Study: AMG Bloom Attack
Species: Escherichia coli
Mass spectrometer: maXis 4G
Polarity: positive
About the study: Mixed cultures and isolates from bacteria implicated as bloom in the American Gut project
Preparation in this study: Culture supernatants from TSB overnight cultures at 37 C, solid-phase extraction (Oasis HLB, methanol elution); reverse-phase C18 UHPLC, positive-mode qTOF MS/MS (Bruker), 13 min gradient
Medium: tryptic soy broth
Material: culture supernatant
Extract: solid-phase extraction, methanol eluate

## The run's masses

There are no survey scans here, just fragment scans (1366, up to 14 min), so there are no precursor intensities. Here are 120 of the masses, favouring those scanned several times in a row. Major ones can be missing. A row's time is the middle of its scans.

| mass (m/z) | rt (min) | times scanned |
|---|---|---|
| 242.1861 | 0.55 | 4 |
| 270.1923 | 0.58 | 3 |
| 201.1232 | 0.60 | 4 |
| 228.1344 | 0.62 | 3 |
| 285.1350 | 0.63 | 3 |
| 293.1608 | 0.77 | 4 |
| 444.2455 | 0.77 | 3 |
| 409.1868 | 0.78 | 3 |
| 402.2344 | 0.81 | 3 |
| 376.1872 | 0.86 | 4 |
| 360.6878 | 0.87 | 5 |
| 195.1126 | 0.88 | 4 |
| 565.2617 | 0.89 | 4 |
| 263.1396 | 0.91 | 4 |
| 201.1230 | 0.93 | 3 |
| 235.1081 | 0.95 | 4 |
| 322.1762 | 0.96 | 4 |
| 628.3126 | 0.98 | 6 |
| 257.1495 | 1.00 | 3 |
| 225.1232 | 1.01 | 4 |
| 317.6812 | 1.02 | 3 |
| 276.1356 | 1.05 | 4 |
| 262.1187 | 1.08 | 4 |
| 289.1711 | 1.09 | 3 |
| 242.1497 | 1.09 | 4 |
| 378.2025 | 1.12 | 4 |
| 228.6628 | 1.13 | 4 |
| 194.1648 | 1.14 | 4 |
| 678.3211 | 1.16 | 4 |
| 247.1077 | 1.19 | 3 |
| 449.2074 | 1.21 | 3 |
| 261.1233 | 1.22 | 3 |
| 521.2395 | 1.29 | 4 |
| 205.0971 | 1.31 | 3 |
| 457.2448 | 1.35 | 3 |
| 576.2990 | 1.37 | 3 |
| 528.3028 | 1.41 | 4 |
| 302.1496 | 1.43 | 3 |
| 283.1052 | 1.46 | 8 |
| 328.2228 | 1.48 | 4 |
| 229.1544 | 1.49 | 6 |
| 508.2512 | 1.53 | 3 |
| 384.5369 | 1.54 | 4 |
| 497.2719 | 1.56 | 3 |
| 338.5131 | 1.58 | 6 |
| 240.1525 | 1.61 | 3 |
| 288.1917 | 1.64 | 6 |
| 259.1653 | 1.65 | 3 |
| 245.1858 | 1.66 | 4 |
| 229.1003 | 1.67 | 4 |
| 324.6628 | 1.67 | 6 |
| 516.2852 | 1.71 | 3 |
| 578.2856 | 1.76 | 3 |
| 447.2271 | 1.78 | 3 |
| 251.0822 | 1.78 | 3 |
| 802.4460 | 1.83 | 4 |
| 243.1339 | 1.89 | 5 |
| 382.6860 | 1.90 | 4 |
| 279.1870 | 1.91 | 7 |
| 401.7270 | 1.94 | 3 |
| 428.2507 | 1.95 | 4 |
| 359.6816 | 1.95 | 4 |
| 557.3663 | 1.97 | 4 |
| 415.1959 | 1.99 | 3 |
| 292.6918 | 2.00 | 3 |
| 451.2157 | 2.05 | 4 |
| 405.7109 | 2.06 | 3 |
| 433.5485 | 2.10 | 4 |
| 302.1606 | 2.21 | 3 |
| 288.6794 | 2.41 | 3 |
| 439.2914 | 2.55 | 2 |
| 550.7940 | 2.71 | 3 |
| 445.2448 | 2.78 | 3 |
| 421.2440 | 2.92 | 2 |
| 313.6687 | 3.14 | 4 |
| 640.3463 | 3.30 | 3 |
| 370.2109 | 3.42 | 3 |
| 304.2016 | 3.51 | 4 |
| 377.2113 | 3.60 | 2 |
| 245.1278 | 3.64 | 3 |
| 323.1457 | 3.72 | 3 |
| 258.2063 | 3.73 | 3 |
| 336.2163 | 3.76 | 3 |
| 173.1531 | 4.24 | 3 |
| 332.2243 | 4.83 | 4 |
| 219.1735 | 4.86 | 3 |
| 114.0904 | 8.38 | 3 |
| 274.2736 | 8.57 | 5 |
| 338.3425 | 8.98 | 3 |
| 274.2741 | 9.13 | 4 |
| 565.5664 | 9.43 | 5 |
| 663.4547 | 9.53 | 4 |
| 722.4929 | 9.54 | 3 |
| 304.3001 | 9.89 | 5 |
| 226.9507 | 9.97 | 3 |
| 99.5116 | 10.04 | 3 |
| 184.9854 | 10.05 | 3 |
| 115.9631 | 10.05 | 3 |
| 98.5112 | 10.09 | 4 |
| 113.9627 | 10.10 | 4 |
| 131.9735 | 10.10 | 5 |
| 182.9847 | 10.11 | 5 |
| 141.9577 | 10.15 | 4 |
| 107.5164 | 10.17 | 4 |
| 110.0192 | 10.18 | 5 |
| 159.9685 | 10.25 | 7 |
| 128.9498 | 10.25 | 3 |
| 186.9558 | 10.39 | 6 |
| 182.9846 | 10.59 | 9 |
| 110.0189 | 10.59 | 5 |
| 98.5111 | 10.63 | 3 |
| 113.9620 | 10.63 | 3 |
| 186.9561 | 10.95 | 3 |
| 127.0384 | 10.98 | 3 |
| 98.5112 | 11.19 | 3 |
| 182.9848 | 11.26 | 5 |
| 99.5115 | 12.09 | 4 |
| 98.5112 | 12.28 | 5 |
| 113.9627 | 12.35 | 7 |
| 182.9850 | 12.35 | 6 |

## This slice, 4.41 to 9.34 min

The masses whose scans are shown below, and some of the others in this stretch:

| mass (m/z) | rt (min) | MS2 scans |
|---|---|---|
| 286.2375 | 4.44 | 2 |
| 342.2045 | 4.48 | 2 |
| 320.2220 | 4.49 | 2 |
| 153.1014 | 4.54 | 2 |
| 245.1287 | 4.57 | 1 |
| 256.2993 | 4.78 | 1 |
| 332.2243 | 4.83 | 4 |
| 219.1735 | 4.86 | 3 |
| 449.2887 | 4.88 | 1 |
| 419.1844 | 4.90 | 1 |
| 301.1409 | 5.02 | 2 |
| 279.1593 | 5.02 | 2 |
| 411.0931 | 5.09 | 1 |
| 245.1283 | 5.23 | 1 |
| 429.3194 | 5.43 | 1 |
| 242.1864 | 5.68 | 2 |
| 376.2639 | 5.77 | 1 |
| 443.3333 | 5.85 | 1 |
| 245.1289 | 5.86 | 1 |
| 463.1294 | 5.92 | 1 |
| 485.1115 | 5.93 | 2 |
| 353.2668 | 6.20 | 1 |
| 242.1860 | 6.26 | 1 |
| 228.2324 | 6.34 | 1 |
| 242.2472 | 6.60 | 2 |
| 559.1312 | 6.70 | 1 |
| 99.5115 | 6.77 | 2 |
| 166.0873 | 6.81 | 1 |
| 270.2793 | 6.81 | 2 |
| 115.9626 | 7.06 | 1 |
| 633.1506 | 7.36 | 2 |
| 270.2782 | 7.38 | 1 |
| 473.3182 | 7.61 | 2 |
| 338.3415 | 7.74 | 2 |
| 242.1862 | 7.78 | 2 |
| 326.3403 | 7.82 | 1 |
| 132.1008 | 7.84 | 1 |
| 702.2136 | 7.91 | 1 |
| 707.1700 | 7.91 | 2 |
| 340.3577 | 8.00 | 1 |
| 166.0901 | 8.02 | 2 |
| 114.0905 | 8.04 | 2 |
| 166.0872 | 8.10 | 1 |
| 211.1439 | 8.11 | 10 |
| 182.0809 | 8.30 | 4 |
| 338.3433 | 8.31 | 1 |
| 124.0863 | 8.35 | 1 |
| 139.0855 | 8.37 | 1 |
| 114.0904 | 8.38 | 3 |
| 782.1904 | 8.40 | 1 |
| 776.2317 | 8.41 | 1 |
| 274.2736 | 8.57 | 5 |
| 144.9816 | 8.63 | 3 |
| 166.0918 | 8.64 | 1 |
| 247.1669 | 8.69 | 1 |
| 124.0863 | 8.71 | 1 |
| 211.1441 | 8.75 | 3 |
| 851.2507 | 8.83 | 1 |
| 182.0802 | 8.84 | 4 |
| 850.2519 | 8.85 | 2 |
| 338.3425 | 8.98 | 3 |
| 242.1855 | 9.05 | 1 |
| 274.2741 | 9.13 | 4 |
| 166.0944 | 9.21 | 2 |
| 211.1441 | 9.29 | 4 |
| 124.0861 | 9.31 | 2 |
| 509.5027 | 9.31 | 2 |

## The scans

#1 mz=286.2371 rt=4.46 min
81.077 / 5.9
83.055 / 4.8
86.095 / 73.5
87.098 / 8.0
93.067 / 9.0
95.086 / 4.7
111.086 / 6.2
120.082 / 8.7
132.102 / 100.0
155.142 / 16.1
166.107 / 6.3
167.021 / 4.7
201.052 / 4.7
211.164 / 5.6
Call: Ion C16H32NO3+, likely [M+H]+ of C16H31NO3; structure open. A better scan would help confirm this. Estimated probability 0.85.
Assigned peaks:
  86.095 C5H12N+
  95.086 C7H11+
  120.082 C8H10N+
  132.102 C6H14NO2+
  155.142 C10H19O+
Ranked candidates for C16H31NO3 [M+H]+:
  Leu-C10:0, CCCCCCCCCC(=O)NC(CC(C)C)C(=O)O (0.17)
  2-(decanoylamino)-3-methylpentanoic acid, CCCCCCCCCC(=O)NC(C(=O)O)C(C)CC (in silico) (0.03)
  not listed (0.80)

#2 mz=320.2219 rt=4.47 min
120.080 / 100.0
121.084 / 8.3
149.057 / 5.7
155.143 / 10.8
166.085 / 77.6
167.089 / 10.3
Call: Phe-C10:0, C19H29NO3, [M+H]+, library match (level 2). SMILES CCCCCCCCCC(=O)NC(Cc1ccccc1)C(=O)O.
Assigned peaks:
  120.080 C8H10N+ phenylalanine immonium
  149.057 C9H9O2+
  155.143 C10H19O+
  166.085 C9H12NO2+

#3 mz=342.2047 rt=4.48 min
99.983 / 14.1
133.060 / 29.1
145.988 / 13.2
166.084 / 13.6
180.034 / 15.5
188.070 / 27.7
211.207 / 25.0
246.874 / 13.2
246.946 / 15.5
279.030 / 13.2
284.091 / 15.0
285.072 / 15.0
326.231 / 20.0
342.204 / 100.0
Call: Comes out with scan 2, and the two masses fit one molecule, C19H29NO3, as [M+H]+ there and [M+Na]+ here. The ion is then C19H29NNaO3+.

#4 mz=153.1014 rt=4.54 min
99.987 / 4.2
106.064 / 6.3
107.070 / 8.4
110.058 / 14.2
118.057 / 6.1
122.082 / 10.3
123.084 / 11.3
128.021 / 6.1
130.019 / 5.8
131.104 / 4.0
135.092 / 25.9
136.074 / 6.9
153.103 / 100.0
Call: Ion C8H13N2O+, likely [M+H]+ of C8H12N2O; structure open. Estimated probability 0.84.
Assigned peaks:
  106.064 C7H8N+ (loss of CH5NO)
  110.058 C6H8NO+ (loss of C2H5N)
  135.092 C8H11N2+ (loss of H2O)
  136.074 C8H10NO+ (loss of NH3)
  153.103 C8H13N2O+ (precursor)
Ranked candidates for C8H12N2O [M+H]+:
  Cc1cc(N)c(CCO)cn1 (in silico) (0.14)
  1-(1,2,3,3a-tetrahydrocyclopenta[c]pyrazol-4-yl)ethanol, CC(O)C1=CC=C2NNCC21 (0.03)
  not listed (0.83)

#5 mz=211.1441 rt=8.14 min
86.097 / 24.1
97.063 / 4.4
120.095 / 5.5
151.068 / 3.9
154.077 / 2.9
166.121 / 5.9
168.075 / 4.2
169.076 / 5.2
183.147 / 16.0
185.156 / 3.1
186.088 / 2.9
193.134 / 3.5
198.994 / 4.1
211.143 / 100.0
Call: Ion C11H19N2O2+, likely [M+H]+ of C11H18N2O2; structure open. Estimated probability 0.87. Class: Carboxylic acids and derivatives.
Assigned peaks:
  86.097 C5H12N+
  97.063 C6H9O+
  166.121 C10H16NO+ (loss of CH3NO)
  183.147 C10H19N2O+ (loss of CO)
  193.134 C11H17N2O+ (loss of H2O)
  211.143 C11H19N2O2+ (precursor)
Ranked candidates for C11H18N2O2 [M+H]+:
  Cyclo(proline-leucine), CC(C)CC1NC(=O)C2CCCN2C1=O (0.15)
  3-butan-2-yl-6-cyclopropylpiperazine-2,5-dione, CCC(C)C1NC(=O)C(C2CC2)NC1=O (0.03)
  not listed (0.82)

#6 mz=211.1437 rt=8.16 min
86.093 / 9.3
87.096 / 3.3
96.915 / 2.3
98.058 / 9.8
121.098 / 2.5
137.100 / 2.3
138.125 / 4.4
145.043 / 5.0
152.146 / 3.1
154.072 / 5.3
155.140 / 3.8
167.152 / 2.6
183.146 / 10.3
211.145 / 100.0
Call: [M+H]+ of C11H18N2O2; a weak lead is Cyclo(proline-leucine), CC(C)CC1NC(=O)C2CCCN2C1=O or something close to it.

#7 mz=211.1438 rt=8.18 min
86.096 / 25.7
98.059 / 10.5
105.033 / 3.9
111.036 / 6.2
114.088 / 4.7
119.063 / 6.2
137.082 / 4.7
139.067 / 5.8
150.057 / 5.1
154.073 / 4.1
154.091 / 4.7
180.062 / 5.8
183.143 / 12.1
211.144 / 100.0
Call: Ion formula C11H19N2O2+; adduct and structure open.

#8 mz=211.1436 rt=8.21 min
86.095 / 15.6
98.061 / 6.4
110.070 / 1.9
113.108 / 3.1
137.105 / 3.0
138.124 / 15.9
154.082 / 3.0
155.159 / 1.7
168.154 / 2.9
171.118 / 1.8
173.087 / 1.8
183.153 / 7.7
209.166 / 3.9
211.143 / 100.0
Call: Ion C11H19N2O2+, likely [M+H]+ of C11H18N2O2; structure open.

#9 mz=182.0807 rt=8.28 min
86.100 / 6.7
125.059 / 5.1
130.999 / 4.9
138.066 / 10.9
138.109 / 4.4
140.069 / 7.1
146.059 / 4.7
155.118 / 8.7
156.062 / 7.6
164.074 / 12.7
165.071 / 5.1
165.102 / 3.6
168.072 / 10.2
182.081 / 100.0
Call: Tentative composition C9H12NO3+.

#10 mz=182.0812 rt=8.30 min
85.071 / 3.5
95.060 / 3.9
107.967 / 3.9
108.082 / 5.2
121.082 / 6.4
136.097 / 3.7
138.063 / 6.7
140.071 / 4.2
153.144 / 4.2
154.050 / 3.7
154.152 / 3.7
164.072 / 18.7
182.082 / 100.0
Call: Tentative composition C9H12NO3+.

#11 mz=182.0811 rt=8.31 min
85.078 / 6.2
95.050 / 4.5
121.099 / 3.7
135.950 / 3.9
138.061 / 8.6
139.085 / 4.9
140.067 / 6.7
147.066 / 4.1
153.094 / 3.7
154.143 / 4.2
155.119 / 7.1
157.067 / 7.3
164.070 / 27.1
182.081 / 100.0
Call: Ion C9H12NO3+, likely [M+H]+ of C9H11NO3; structure open.

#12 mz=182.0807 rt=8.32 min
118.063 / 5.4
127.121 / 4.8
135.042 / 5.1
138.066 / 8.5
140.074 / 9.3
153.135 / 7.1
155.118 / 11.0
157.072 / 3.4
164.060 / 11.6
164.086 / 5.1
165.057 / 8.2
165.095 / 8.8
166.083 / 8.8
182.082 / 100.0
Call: Ion formula C9H12NO3+; adduct and structure open. A better scan would help confirm this.

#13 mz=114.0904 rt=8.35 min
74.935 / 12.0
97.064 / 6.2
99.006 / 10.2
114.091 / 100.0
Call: Ion formula C6H12NO+; adduct and structure open. A better scan would help confirm this.

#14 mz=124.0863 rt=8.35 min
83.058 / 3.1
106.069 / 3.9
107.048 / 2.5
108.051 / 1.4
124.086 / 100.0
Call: Tentative composition C6H10N3+.

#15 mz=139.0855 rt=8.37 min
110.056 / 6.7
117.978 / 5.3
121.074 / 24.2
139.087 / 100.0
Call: Ion formula C7H11N2O+; adduct and structure open. A better scan would help confirm this.

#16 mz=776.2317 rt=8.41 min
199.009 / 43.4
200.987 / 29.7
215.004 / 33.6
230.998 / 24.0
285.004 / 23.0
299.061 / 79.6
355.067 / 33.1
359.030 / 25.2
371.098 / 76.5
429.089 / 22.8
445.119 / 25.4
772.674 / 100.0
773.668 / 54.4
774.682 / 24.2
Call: Reads as siloxane background ion. A better scan would help confirm this. Estimated probability 0.93.

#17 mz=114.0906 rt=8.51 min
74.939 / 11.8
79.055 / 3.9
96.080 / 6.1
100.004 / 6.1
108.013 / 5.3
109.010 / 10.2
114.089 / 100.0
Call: Ion formula C6H12NO+; adduct and structure open. A better scan would help confirm this.

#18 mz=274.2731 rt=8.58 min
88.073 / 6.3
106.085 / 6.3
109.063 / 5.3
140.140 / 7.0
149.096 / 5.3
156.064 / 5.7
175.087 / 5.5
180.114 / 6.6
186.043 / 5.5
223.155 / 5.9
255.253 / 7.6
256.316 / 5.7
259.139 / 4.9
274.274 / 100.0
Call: Ion formula C16H36NO2+; adduct and structure open. A better scan would help confirm this.

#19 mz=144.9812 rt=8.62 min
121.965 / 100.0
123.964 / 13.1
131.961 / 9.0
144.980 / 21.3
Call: Reads as inorganic or metal-containing ion. Estimated probability 0.80.

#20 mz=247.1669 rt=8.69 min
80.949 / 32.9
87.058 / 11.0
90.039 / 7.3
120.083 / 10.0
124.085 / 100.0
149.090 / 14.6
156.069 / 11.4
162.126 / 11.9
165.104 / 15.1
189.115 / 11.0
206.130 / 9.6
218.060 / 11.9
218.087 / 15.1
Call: Tentative composition C16H23O2+. A better scan would help confirm this. Some main peaks are unassigned, so the spectrum may be mixed.

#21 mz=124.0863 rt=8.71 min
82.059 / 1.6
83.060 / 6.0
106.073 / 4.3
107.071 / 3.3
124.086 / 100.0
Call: Tentative composition C6H10N3+.

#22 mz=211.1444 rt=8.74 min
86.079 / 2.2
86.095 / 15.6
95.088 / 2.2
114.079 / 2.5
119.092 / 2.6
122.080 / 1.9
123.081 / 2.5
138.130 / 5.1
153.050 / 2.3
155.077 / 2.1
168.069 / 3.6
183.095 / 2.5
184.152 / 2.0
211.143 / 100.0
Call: Ion C11H19N2O2+, likely [M+H]+ of C11H18N2O2; structure open.

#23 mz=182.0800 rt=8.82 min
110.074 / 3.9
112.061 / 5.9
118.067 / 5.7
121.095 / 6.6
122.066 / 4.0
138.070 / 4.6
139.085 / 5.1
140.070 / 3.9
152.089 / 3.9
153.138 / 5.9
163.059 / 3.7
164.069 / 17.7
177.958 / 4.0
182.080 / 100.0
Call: Tentative composition C9H12NO3+. A better scan would help confirm this.

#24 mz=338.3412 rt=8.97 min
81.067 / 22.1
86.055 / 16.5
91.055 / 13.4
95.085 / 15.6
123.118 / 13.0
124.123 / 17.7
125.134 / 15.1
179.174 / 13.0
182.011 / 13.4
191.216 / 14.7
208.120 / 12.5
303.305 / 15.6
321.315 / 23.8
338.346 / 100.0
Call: Losses from the precursor: NH3 to 321.315, H2O + NH3 to 303.305. Fragments with one fitting formula: 123.118 C9H15+, 91.055 C7H7+. Often a marker: 91.055 (benzyl or tropylium); isomers are possible. Formula: undetermined. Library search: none.

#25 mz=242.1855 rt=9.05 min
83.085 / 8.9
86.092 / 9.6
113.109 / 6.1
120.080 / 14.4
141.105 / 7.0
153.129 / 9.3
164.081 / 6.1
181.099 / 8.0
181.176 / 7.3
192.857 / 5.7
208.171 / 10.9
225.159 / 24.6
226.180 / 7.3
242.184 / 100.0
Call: Tentative composition C12H24N3O2+. A better scan would help confirm this.

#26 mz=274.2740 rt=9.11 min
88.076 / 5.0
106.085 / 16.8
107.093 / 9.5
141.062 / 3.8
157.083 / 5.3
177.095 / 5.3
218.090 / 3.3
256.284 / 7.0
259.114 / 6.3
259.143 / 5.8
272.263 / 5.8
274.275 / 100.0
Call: Tentative composition C16H36NO2+.

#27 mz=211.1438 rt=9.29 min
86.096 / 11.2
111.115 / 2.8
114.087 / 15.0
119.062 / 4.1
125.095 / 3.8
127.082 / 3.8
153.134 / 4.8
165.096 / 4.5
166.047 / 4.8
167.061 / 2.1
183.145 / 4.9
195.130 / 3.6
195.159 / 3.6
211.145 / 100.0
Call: Tentative composition C11H19N2O2+.

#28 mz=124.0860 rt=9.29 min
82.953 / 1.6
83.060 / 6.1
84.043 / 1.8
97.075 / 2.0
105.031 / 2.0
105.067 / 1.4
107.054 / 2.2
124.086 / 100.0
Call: Tentative composition C6H10N3+.

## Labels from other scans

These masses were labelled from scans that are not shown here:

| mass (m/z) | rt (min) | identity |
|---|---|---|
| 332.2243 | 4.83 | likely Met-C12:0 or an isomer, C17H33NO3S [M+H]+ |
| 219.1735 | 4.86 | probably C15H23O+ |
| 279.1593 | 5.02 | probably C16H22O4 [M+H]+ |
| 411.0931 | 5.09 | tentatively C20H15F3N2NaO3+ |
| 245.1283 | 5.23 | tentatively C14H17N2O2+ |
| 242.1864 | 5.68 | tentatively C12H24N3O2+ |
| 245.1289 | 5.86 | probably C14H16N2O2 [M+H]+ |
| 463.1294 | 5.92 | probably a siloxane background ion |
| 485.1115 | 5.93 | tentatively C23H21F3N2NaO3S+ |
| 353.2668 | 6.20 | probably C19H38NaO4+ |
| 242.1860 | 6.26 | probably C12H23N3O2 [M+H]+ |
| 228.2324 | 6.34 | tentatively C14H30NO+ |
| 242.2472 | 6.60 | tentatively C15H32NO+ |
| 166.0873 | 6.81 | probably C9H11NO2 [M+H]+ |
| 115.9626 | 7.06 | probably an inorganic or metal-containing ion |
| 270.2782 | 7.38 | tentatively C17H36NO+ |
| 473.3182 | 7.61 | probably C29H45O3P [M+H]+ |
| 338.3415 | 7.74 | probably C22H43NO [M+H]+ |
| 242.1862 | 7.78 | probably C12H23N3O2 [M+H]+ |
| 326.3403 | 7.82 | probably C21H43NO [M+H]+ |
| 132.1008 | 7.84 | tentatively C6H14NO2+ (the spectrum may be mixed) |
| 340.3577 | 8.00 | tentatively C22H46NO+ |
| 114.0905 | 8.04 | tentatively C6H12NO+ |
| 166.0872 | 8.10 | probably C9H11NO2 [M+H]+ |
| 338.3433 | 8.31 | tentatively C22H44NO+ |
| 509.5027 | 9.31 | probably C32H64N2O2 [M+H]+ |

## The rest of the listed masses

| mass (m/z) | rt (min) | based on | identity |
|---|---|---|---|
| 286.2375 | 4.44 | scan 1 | probably C16H31NO3 [M+H]+ |
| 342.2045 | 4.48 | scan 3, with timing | probably [M+Na]+ of the molecule that gives 320.2220 (putatively Phe-C10:0) |
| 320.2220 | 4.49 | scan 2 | putatively Phe-C10:0, C19H29NO3 [M+H]+ |
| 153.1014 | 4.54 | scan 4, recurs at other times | probably C8H12N2O [M+H]+ (perhaps background, or a peak's tail) |
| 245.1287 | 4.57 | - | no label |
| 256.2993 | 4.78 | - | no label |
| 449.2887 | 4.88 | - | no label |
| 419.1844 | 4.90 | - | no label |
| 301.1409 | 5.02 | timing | probably [M+Na]+ of the molecule that gives 279.1593 (C16H22O4) |
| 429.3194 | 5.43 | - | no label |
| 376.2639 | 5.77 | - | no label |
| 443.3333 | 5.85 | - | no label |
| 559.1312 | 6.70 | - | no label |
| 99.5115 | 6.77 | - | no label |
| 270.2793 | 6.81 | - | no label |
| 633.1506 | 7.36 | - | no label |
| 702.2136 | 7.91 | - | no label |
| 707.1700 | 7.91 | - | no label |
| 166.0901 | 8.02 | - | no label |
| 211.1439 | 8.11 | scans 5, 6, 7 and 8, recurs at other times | tentatively Cyclo(proline-leucine) or an isomer, C11H18N2O2 [M+H]+ (perhaps background, or a peak's tail) |
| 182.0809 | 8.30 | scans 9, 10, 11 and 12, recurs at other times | probably C9H11NO3 [M+H]+ (perhaps background, or a peak's tail) |
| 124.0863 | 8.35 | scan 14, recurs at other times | tentatively C6H10N3+ (perhaps background, or a peak's tail) |
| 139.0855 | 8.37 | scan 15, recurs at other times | probably C7H11N2O+ (perhaps background, or a peak's tail) |
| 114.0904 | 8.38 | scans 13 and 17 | probably C6H12NO+ |
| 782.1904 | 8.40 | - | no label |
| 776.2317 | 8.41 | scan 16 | probably a siloxane background ion |
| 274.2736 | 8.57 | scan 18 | probably C16H36NO2+ |
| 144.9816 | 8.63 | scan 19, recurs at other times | probably an inorganic or metal-containing ion (perhaps background, or a peak's tail) |
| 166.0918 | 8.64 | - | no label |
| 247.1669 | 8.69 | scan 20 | tentatively C16H23O2+ (the spectrum may be mixed) |
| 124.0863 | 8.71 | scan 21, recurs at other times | tentatively C6H10N3+ (perhaps background, or a peak's tail) |
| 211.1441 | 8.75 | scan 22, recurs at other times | probably C11H18N2O2 [M+H]+ (perhaps background, or a peak's tail) |
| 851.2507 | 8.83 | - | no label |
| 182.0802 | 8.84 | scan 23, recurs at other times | tentatively C9H12NO3+ (perhaps background, or a peak's tail) |
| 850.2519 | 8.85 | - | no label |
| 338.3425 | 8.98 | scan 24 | no label |
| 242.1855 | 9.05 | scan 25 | tentatively C12H24N3O2+ |
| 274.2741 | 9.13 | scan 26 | tentatively C16H36NO2+ |
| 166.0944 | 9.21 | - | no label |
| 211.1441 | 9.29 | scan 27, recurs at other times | tentatively C11H19N2O2+ (perhaps background, or a peak's tail) |
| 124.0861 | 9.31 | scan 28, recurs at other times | tentatively C6H10N3+ (perhaps background, or a peak's tail) |

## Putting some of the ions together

- At 4.49 min, 2 masses probably come from one molecule, putatively Phe-C10:0 (C19H29NO3): 320.2220 [M+H]+ and 342.2045 [M+Na]+.
- At 5.02 min, 2 masses probably come from one molecule, C16H22O4: 279.1593 [M+H]+ and 301.1409 [M+Na]+.